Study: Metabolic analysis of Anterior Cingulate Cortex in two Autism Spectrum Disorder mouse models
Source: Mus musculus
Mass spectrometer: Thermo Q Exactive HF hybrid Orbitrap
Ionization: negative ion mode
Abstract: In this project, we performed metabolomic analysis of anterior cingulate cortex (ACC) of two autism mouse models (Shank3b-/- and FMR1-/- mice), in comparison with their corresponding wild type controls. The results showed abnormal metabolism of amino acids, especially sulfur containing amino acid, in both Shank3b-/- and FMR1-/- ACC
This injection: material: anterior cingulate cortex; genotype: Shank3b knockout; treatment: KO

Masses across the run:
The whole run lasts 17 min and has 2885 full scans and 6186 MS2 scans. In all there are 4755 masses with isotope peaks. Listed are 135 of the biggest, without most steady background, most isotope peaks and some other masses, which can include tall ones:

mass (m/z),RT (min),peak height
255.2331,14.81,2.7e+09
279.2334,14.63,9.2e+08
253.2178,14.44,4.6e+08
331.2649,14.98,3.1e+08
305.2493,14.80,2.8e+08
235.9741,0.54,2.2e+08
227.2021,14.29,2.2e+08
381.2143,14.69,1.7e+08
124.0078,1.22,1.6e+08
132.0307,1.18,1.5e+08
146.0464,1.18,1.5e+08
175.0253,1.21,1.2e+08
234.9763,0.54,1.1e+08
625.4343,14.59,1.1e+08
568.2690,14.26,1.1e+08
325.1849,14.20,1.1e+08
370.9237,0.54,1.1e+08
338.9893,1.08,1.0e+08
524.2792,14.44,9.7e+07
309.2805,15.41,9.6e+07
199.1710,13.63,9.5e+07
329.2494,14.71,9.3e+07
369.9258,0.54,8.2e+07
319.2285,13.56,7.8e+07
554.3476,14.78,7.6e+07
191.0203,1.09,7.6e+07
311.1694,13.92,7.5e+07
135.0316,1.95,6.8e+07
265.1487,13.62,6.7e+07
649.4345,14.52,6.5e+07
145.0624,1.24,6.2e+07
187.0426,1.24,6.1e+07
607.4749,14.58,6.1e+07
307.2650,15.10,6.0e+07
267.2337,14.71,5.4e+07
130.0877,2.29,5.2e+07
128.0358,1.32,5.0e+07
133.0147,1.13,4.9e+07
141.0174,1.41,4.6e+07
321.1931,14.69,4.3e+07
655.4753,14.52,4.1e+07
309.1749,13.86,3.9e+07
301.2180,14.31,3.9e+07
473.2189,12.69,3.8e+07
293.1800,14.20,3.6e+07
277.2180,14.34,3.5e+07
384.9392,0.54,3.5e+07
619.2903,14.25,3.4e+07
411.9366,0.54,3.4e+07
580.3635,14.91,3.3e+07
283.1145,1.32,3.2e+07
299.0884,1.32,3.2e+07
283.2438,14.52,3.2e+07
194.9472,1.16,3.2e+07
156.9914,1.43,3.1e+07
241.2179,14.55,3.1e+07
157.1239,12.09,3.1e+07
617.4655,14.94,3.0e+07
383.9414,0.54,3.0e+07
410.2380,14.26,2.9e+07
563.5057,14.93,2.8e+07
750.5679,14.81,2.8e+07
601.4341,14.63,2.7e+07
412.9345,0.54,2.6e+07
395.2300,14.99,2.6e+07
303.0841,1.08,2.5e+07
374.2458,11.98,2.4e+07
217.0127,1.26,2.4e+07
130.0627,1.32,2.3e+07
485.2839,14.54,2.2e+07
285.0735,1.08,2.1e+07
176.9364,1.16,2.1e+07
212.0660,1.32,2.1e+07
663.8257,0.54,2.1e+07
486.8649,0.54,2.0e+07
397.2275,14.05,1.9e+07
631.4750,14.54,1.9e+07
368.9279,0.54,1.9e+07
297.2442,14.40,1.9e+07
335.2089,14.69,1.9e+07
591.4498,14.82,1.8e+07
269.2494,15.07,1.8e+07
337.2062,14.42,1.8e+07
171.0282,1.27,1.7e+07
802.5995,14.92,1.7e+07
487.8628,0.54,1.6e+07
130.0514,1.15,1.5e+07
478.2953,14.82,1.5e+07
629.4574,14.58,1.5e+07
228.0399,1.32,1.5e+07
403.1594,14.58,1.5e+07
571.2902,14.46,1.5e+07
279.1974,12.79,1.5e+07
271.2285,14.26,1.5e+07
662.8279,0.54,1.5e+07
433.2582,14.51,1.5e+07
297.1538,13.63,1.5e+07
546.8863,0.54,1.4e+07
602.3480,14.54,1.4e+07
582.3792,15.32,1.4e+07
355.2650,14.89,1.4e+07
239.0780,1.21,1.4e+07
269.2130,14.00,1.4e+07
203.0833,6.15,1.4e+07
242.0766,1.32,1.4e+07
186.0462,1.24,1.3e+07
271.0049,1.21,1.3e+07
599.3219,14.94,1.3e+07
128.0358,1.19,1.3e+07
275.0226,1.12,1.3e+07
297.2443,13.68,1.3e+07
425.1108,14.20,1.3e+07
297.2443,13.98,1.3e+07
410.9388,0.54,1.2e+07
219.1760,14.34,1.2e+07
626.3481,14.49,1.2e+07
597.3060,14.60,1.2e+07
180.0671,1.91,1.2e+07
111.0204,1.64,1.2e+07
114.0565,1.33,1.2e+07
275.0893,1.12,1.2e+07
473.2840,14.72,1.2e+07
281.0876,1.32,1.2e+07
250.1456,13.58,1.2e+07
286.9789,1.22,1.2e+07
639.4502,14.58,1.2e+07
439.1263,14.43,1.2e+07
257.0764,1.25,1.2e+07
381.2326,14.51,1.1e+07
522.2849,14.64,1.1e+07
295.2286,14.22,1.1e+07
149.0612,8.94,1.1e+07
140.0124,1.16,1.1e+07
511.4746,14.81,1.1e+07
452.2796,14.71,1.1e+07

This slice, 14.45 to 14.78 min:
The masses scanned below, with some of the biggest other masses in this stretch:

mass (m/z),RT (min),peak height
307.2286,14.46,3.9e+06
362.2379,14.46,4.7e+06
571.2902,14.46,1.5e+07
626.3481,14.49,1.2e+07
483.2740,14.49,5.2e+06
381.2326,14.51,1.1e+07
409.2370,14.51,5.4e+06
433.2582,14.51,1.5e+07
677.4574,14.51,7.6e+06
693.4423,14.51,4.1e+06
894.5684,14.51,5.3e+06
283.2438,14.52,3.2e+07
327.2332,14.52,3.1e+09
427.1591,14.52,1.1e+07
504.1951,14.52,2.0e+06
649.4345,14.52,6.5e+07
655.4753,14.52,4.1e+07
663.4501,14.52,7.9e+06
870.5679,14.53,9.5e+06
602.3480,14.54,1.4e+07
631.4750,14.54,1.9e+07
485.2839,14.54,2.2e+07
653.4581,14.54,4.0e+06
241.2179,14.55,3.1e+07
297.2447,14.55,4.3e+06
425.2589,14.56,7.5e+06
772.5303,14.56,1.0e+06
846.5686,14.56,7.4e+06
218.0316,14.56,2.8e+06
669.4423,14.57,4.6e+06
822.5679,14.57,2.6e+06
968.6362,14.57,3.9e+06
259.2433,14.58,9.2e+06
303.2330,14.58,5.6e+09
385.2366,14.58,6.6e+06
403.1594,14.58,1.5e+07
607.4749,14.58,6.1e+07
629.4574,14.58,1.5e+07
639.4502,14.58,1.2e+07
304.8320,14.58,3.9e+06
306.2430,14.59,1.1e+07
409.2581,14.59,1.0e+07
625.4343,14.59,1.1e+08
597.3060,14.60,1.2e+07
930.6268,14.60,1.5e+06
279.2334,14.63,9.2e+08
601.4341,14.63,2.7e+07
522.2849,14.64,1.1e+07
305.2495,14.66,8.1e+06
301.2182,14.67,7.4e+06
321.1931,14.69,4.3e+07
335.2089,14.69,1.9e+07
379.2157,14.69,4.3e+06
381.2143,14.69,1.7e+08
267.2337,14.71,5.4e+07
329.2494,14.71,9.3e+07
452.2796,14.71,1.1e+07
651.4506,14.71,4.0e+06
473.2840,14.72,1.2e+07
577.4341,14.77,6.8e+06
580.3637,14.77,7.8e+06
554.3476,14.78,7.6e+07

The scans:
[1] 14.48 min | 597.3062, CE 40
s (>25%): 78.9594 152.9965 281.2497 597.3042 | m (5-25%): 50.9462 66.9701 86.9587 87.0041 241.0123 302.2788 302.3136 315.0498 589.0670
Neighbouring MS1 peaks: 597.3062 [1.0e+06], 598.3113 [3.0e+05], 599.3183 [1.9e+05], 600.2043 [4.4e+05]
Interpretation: Level 3: LPI 18:1 | C27H51O12P | [M-H]-.
Peaks:
78.9594 O3P-
152.9965 C3H6O5P-
241.0123 C6H10O8P-
281.2497 C18H33O2-
315.0498 C9H16O10P-
597.3042 C27H50O12P- precursor

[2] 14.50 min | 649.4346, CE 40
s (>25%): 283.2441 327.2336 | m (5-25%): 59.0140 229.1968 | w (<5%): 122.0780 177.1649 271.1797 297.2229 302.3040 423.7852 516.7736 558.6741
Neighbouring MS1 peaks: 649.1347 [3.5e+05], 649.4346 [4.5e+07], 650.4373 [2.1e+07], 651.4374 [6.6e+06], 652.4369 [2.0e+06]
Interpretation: Ion C37H61O9-; neutral C37H62O9, RDBE 7; structure open.
Peaks:
59.0140 C2H3O2-
229.1968 C17H25-
283.2441 C21H31-
327.2336 C22H31O2-

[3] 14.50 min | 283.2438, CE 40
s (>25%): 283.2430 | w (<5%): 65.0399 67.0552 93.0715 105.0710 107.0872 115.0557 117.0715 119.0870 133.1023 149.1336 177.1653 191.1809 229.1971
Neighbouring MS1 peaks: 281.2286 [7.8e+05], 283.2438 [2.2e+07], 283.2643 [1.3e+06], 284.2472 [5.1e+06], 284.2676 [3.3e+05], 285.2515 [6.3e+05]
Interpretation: Elutes with scan 2, whose fragments include this mass, so it may be a piece broken off in the ion source. Going by this scan only: Ion formula C21H31-; adduct and structure open. Possibly formed in the source. (p = 0.96).
Peaks:
65.0399 C5H5-
67.0552 C5H7-
93.0715 C7H9- loss of C14H22
105.0710 C8H9- loss of C13H22
107.0872 C8H11- loss of C13H20
115.0557 C9H7- loss of C12H24
117.0715 C9H9- loss of C12H22
119.0870 C9H11- loss of C12H20
133.1023 C10H13- loss of C11H18
149.1336 C11H17- loss of C10H14
177.1653 C13H21- loss of C8H10
191.1809 C14H23- loss of C7H8
229.1971 C17H25- loss of C4H6
283.2430 C21H31- precursor

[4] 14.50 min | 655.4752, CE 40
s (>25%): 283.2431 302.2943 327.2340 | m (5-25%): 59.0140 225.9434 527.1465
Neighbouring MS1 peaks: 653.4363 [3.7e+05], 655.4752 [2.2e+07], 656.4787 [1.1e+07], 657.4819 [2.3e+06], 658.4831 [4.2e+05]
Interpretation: Ion formula C44H63O4-; adduct and structure open. (p = 1.00). Likely class: Fatty Acyls.
Peaks:
59.0140 C2H3O2-
283.2431 C21H31-
327.2340 C22H31O2-

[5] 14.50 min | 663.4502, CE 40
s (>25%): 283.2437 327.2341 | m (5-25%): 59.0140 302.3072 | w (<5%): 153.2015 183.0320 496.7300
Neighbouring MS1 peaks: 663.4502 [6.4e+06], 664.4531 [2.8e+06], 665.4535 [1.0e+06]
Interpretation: Ranked ion formulas (unconfirmed): C39H59N4O5-, score 0.16. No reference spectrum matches.

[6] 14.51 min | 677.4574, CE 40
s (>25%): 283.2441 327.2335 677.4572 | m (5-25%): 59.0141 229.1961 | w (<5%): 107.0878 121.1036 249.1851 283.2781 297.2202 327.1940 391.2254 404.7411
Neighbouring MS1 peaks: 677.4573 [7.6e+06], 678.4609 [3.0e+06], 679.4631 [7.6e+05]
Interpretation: Ion formula C44H62NaO4-; adduct and structure open. This ion alone may not settle the call. (p = 0.98).
Peaks:
59.0141 C2H3O2-
229.1961 C17H25-
283.2441 C21H31-
327.2335 C22H31O2-
677.4572 C44H62NaO4- precursor

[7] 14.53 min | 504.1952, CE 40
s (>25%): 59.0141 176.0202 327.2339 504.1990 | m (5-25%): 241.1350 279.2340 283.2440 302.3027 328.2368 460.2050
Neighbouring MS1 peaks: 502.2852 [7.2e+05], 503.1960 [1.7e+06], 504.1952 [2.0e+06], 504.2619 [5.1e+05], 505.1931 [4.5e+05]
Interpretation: Mass differences fit CO2 to 460.2050. Formula: undetermined. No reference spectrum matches.

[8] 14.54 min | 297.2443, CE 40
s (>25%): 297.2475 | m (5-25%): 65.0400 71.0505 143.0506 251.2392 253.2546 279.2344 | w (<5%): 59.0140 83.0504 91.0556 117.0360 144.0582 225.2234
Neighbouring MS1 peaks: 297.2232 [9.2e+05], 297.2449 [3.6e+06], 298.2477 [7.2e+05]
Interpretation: Mass differences fit H2O to 279.2344, CO2 to 253.2546, CH2O2 to 251.2392. Formula: undetermined. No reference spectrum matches.

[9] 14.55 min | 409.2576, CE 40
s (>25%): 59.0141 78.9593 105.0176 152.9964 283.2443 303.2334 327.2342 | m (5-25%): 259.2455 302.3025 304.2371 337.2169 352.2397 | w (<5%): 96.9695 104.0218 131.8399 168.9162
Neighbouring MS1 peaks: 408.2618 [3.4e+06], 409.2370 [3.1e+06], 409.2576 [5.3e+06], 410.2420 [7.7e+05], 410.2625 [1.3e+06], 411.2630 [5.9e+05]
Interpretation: Ranked ion formulas (unconfirmed): C21H36F3O4-, score 0.10. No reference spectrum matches.

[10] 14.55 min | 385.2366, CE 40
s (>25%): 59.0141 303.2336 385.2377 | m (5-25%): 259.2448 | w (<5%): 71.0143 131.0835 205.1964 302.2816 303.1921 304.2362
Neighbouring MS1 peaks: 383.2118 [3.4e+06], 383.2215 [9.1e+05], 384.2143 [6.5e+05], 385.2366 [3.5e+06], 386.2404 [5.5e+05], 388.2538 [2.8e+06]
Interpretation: Formula: undetermined. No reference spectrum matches.

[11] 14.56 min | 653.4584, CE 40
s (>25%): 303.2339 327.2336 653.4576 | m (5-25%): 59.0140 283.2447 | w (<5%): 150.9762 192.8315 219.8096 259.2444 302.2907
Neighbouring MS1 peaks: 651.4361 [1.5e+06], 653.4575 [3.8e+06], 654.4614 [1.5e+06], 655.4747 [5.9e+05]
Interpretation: Best ion formula, uncertain: C42H62NaO4-. This ion alone may not settle the call. (p = 0.79).
Peaks:
59.0140 C2H3O2-
259.2444 C19H31-
283.2447 C21H31-
303.2339 C20H31O2-
327.2336 C22H31O2-
653.4576 C42H62NaO4- precursor

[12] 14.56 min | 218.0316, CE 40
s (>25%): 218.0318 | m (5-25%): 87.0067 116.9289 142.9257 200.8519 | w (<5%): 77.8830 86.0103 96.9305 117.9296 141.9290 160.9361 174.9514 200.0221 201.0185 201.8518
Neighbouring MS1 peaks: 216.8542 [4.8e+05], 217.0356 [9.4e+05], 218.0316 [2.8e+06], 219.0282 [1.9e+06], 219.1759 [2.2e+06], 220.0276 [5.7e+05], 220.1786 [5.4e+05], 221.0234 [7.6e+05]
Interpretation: Likely inorganic or metal-containing ion. (p = 0.80)

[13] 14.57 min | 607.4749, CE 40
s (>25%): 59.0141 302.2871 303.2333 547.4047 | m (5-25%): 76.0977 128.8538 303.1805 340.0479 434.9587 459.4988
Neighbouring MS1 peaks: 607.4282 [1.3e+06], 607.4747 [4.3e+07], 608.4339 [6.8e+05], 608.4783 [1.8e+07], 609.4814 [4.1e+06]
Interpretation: Best ion formula, uncertain: C40H63O4-. (p = 0.79).
Peaks:
59.0141 C2H3O2-
303.2333 C20H31O2-

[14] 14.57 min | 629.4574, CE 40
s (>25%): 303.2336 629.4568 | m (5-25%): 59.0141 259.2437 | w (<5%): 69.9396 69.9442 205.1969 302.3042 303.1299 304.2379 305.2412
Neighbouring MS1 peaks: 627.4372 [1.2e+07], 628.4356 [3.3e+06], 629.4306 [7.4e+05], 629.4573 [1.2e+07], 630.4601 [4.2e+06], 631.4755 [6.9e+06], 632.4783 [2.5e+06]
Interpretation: Best ion formula, uncertain: C40H62NaO4-. This ion alone may not settle the call. (p = 0.78).
Peaks:
59.0141 C2H3O2-
259.2437 C19H31-
303.2336 C20H31O2-
629.4568 C40H62NaO4- precursor

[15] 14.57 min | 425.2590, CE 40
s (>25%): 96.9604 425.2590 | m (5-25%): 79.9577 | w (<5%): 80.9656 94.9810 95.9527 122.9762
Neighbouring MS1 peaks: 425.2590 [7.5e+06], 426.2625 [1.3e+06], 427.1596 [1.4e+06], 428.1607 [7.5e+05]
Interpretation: [M-H]- of C20H42O7S; a weak lead is 2-[2-(2-tetradecoxyethoxy)ethoxy]ethyl hydrogen sulfate, CCCCCCCCCCCCCCOCCOCCOCCOS(=O)(=O)O or something close to it. (p = 0.51). Likely class: Organic sulfuric acids and derivatives.
Peaks:
96.9604 HO4S-
122.9762 C2H3O4S-
425.2590 C20H41O7S- precursor

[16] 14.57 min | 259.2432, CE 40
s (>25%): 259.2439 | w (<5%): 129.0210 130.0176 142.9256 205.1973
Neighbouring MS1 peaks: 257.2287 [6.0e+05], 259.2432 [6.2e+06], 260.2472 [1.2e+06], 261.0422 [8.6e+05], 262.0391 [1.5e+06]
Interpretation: Ion formula C19H31-; adduct and structure open. Possibly formed in the source.

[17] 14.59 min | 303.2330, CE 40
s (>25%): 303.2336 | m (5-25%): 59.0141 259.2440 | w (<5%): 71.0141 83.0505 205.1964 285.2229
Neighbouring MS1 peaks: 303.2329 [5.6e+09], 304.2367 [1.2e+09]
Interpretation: Lipid FA 20:4 (C20H32O2, [M-H]-), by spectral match.
Peaks:
59.0141 C2H3O2-
71.0141 C3H3O2-
83.0505 C5H7O-
205.1964 C15H25- loss of C5H6O2
259.2440 C19H31- loss of CO2
285.2229 C20H29O- loss of H2O
303.2336 C20H31O2- precursor

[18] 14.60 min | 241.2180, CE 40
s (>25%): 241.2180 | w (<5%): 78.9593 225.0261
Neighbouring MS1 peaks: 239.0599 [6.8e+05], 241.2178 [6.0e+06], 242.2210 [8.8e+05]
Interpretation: Best ion formula, uncertain: C15H29O2-. A better scan would help confirm this.

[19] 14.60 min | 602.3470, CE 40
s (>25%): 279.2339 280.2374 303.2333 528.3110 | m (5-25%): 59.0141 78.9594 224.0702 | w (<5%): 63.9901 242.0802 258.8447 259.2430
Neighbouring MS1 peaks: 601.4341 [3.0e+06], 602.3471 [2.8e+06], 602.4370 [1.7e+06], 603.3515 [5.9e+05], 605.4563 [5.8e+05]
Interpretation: Probably LPC 20:4, C28H50NO7P, as [M+CH3COO]-. A better scan would help confirm this. (p = 0.76).
Peaks:
59.0141 C2H3O2-
78.9594 O3P-
224.0702 C7H15NO5P-
279.2339 C18H31O2-
303.2333 C20H31O2-
528.3110 C27H47NO7P- loss of C3H6O2

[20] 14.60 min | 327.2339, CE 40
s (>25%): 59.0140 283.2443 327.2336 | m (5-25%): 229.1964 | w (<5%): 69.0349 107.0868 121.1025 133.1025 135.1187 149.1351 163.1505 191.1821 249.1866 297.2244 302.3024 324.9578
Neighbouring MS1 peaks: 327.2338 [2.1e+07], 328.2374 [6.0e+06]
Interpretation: [M-H]- of FA 22:6, C22H32O2. (p = 0.93).
Peaks:
59.0140 C2H3O2-
107.0868 C8H11-
229.1964 C17H25- loss of C5H6O2
249.1866 C16H25O2- loss of C6H6
283.2443 C21H31- loss of CO2
327.2336 C22H31O2- precursor

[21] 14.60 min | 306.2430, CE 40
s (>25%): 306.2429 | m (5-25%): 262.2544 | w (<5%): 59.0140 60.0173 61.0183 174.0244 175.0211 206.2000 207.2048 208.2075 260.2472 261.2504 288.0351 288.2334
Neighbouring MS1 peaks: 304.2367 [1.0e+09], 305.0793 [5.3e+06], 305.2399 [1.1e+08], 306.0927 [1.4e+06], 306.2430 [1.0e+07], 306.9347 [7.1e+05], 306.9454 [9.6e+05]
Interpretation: Mass differences fit H2O to 288.2334. Formula: undetermined. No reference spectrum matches.

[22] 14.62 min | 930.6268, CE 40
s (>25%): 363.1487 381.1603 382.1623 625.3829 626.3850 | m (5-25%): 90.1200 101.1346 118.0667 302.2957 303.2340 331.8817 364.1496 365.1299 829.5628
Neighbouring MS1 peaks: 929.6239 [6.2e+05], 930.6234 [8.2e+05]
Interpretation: Likely formula C52H88NO8P ([M+HCOO]-, ion C53H89NO10P-). (p = 0.83). Likely class: Glycerophospholipids.
Peaks:
101.1346 C7H17-
118.0667 C8H8N-
303.2340 C20H31O2-
363.1487 C22H21NO4-•
381.1603 C22H23NO5-•
382.1623 C29H20N-
626.3850 C33H57NO8P-

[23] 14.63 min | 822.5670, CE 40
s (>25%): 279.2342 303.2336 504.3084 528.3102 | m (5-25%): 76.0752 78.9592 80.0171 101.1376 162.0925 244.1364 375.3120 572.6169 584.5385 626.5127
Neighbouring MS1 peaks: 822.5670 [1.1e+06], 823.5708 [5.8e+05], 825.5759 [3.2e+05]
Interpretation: Best ion formula, uncertain: C46H81NO9P-.
Peaks:
78.9592 O3P-
162.0925 C10H12NO-
279.2342 C18H31O2-
303.2336 C20H31O2-
375.3120 C21H43O5-
528.3102 C27H47NO7P-
572.6169 C40H78N-

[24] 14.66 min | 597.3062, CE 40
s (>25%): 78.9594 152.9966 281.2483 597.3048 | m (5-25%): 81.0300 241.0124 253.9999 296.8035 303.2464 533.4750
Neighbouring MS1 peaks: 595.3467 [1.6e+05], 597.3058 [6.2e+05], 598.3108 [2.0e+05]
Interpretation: lysophosphatidylinositol; LPI 18:1; C27H51O12P; [M-H]-.
Peaks:
78.9594 O3P-
152.9966 C3H6O5P-
241.0124 C6H10O8P-
253.9999 C10H7O6P-•
597.3048 C27H50O12P- precursor

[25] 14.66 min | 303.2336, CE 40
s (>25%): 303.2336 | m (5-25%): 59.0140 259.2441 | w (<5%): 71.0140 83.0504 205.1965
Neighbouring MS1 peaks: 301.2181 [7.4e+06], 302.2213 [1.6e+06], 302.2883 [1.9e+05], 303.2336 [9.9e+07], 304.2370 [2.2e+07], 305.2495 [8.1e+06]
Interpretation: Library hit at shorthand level: FA 20:4 | C20H32O2 | [M-H]-. Class: fatty acid.
Peaks:
59.0140 C2H3O2-
71.0140 C3H3O2-
83.0504 C5H7O-
205.1965 C15H25- loss of C5H6O2
259.2441 C19H31- loss of CO2
303.2336 C20H31O2- precursor

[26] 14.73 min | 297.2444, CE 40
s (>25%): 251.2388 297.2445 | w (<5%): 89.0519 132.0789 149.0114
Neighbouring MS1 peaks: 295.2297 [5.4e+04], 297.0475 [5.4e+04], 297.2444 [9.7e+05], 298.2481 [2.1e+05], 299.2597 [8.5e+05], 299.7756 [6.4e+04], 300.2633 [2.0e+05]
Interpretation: Ion formula C18H33O3-; adduct and structure open. (p = 1.00). Likely class: Fatty Acyls.
Peaks:
251.2388 C17H31O- loss of CH2O2
297.2445 C18H33O3- precursor

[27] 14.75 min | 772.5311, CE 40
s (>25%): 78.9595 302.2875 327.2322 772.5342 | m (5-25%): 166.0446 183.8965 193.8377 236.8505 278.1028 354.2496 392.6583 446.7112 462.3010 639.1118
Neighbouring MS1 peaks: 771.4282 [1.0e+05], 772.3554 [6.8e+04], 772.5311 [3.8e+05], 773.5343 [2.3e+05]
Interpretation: Likely formula C45H76NO7P ([M-H]-, ion C45H75NO7P-).

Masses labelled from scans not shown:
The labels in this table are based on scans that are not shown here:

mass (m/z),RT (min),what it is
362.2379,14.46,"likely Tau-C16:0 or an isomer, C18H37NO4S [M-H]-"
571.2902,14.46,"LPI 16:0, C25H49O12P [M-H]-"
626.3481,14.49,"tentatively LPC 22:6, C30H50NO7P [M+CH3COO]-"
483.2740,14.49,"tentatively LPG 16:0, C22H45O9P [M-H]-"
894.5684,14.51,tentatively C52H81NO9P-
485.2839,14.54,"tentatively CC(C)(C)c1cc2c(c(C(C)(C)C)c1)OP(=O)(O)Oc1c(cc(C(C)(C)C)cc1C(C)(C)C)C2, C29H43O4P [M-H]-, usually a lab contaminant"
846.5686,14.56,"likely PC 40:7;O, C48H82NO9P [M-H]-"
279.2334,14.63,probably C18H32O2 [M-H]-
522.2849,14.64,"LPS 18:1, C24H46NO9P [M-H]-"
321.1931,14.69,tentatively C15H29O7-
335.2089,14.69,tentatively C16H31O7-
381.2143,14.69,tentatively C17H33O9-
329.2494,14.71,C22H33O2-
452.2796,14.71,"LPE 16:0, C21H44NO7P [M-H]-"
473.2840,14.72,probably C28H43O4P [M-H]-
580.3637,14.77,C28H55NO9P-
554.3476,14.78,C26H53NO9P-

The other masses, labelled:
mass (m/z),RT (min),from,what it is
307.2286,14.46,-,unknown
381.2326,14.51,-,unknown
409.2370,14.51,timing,probably [M-H+CH3COONa]- of the molecule that gives 327.2332 (FA 22:6)
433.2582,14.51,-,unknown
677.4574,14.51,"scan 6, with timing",probably [2M+Na-2H]- of the molecule that gives 327.2332 (FA 22:6)
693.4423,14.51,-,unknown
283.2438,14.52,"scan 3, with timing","C21H31-, probably an in-source fragment of the molecule that gives 327.2332 (FA 22:6)"
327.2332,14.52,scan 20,"FA 22:6, C22H32O2 [M-H]-"
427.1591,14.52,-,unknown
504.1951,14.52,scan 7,unknown
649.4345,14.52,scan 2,C37H61O9-
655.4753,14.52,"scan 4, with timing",probably [2M-H]- of the molecule that gives 327.2332 (FA 22:6)
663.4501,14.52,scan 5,unknown
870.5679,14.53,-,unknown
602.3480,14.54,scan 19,"likely LPC 20:4, C28H50NO7P [M+CH3COO]-"
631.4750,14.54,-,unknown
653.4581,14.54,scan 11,tentatively C42H62NaO4-
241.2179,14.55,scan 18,tentatively C15H29O2-
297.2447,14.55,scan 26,C18H33O3-
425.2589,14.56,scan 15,"tentatively 2-[2-(2-tetradecoxyethoxy)ethoxy]ethyl hydrogen sulfate or an isomer, C20H42O7S [M-H]-, usually a lab contaminant"
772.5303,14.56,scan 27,probably C45H76NO7P [M-H]-
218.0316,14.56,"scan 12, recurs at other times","probably an inorganic or metal-containing ion (perhaps background, or a peak's tail)"
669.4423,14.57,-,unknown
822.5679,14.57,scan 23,tentatively C46H81NO9P-
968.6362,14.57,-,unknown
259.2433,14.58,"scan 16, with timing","C19H31-, probably an in-source fragment of the molecule that gives 303.2330 (putatively FA 20:4)"
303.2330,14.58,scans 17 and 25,"putatively FA 20:4, C20H32O2 [M-H]-"
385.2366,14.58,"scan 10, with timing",probably [M-H+CH3COONa]- of the molecule that gives 303.2330 (putatively FA 20:4)
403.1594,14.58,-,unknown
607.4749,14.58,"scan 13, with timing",probably [2M-H]- of the molecule that gives 303.2330 (putatively FA 20:4)
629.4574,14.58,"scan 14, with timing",probably [2M+Na-2H]- of the molecule that gives 303.2330 (putatively FA 20:4)
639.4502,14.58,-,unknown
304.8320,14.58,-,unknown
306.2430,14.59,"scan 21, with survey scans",probably an isotope peak of 303.2330
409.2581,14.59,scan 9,unknown
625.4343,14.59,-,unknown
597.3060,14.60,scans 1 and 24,"LPI 18:1, C27H51O12P [M-H]-"
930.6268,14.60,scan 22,probably C52H88NO8P [M+HCOO]-
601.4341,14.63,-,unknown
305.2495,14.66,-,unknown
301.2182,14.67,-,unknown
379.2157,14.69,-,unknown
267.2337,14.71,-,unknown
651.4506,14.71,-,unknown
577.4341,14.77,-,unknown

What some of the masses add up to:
- At 14.52 min, 5 masses probably come from one molecule, FA 22:6 (C22H32O2): 327.2332 [M-H]-, 409.2370 [M-H+CH3COONa]-, 655.4753 [2M-H]-, 677.4574 [2M+Na-2H]- and 283.2438 fragment.
- At 14.58 min, 5 masses probably come from one molecule, putatively FA 20:4 (C20H32O2): 303.2330 [M-H]-, 385.2366 [M-H+CH3COONa]-, 607.4749 [2M-H]-, 629.4574 [2M+Na-2H]- and 259.2433 fragment.